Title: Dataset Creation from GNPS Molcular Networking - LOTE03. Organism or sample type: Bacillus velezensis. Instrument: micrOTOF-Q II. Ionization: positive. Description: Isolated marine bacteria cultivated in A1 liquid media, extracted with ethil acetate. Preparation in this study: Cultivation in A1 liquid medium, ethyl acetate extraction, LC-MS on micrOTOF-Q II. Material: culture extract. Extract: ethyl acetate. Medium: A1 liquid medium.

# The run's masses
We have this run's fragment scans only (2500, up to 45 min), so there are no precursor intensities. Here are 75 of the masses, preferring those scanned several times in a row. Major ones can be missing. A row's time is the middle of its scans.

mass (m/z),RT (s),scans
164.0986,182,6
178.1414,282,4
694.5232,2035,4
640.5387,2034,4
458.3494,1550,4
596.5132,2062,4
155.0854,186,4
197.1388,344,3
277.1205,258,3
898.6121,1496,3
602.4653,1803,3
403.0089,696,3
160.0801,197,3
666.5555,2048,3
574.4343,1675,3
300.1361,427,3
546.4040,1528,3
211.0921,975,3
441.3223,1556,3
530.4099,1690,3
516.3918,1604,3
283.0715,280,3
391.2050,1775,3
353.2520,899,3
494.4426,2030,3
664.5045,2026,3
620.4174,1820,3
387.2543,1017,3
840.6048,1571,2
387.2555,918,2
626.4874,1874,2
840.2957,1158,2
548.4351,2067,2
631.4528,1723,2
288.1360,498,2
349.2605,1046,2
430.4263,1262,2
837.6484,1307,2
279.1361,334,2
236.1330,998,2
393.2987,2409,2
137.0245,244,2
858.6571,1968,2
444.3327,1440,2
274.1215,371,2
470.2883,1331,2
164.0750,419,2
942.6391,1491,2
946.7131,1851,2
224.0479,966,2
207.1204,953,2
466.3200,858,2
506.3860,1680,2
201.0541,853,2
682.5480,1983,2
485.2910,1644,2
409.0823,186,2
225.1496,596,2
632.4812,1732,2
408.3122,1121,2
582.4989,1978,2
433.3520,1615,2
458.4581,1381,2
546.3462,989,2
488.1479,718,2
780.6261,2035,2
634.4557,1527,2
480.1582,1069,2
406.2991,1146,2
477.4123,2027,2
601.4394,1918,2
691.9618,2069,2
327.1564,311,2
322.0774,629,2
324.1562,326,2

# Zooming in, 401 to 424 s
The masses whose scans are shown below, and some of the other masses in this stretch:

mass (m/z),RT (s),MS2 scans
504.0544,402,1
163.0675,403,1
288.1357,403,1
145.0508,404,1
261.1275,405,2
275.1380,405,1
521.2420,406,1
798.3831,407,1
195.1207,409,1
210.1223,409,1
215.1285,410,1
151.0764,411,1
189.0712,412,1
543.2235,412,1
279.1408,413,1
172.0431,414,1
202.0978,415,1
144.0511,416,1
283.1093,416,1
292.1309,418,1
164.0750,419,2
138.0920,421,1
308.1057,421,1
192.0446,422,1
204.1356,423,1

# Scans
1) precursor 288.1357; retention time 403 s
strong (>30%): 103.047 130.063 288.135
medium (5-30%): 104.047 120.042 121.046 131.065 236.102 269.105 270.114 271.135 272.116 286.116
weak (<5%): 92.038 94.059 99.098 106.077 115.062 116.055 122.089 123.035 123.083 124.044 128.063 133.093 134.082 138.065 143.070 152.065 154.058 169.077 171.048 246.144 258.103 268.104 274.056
Best ion formula, uncertain: C15H18N3O3+.
Peak formulas, by exact mass:
236.102: C11H14N3O3+ loss of C4H4
288.135: C15H18N3O3+ precursor

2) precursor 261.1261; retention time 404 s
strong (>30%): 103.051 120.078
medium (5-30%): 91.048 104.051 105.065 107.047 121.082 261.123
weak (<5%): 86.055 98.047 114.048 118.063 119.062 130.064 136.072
Best ion formula, uncertain: C14H17N2O3+. This scan alone may not settle the call.
Peak formulas, by exact mass:
103.051: C3H7N2O2+ loss of C11H10O
105.065: C3H9N2O2+ loss of C11H8O
261.123: C14H17N2O3+ precursor

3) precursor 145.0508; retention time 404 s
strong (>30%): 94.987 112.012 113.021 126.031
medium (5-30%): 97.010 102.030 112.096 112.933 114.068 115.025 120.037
Best ion formula, uncertain: C6H9O4+. Much of the strong signal is not assigned to this ion.

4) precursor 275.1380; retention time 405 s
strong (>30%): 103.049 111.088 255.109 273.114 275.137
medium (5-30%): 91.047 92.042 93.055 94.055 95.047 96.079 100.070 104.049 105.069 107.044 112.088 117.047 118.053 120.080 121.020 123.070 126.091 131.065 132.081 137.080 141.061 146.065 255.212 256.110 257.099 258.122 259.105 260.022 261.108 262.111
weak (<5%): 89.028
Low-mass fragments fit 132.081 C9H10N+, 103.049 C3H7N2O2+, 93.055 C3H9O3+.

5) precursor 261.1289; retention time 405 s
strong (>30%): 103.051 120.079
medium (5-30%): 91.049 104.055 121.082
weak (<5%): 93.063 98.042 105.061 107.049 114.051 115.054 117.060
Tentative formulas, best first: C11H21N2O3S+ 0.14.

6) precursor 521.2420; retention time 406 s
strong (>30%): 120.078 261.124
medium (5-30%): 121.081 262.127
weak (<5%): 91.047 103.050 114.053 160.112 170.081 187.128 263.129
The ion is C28H33N4O6+. Likely class: Carboxylic acids and derivatives.
Peak formulas, by exact mass:
103.050: C3H7N2O2+
160.112: C11H14N+
170.081: C8H12NO3+
261.124: C14H17N2O3+

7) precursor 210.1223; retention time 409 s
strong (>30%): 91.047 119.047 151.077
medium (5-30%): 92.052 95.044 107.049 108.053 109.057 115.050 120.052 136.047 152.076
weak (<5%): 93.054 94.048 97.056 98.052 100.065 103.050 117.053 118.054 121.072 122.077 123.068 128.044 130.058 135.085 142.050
Low-mass fragments fit 115.050 C4H7N2O2+.

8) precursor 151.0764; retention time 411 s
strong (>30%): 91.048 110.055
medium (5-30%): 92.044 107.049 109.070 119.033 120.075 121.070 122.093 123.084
Best ion formula, uncertain: C9H11O2+. Much of the strong signal is not assigned to this ion.

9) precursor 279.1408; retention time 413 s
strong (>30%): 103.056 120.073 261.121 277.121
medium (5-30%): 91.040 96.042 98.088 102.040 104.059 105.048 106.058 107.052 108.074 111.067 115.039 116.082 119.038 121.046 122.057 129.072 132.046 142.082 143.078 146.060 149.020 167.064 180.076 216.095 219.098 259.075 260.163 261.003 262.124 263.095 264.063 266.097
Low-mass fragments fit 103.056 C8H7+.

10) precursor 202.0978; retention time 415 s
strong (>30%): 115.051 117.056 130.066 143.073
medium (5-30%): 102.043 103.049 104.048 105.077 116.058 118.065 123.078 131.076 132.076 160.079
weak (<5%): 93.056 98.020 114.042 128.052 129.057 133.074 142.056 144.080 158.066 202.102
Best ion formula, uncertain: C11H12N3O+. Much of the strong signal is not assigned to this ion.

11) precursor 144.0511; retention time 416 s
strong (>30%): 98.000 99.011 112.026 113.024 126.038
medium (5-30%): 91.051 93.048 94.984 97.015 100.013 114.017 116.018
Neutral losses: C2H4 to 116.018.

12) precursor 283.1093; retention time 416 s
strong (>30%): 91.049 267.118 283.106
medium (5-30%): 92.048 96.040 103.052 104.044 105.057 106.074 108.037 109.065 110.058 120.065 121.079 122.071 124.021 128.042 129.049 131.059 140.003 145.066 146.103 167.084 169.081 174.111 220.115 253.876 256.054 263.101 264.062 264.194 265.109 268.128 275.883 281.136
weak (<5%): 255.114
C16H15N2O3+; most likely C16H14N2O3 as [M+H]+. No structure assigned. Much of the strong signal is not assigned to this ion.

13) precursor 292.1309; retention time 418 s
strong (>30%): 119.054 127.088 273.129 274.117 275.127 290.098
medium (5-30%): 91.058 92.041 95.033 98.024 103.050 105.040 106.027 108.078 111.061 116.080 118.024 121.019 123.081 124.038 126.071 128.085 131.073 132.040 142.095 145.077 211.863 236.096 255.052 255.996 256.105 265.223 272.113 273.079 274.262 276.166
Best ion formula, uncertain: C14H18N3O4+.

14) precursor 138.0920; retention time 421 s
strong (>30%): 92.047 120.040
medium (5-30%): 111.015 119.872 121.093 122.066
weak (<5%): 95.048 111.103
The ion is C8H12NO+. Much of the strong signal is not assigned to this ion.

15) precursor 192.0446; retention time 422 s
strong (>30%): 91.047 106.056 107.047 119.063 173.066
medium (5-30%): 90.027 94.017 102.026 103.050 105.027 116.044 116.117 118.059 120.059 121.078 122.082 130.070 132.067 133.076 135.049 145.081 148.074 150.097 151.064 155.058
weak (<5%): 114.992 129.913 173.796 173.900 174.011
No confident match or formula.

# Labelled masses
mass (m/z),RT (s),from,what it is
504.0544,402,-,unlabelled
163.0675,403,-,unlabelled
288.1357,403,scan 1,tentatively C15H18N3O3+
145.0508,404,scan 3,tentatively C6H9O4+ (the spectrum may be mixed)
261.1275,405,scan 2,tentatively C14H17N2O3+
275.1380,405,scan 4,unlabelled
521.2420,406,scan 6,C28H33N4O6+
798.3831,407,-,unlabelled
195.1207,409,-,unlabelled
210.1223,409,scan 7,unlabelled
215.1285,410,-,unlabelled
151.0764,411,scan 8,tentatively C9H11O2+ (the spectrum may be mixed)
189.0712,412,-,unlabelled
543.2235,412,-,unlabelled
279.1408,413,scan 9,unlabelled
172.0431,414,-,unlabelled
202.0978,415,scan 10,tentatively C11H12N3O+ (the spectrum may be mixed)
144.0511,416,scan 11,unlabelled
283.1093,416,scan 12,probably C16H14N2O3 [M+H]+ (the spectrum may be mixed)
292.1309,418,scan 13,tentatively C14H18N3O4+
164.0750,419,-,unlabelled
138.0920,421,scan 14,probably C8H12NO+ (the spectrum may be mixed)
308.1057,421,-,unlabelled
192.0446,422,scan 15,unlabelled
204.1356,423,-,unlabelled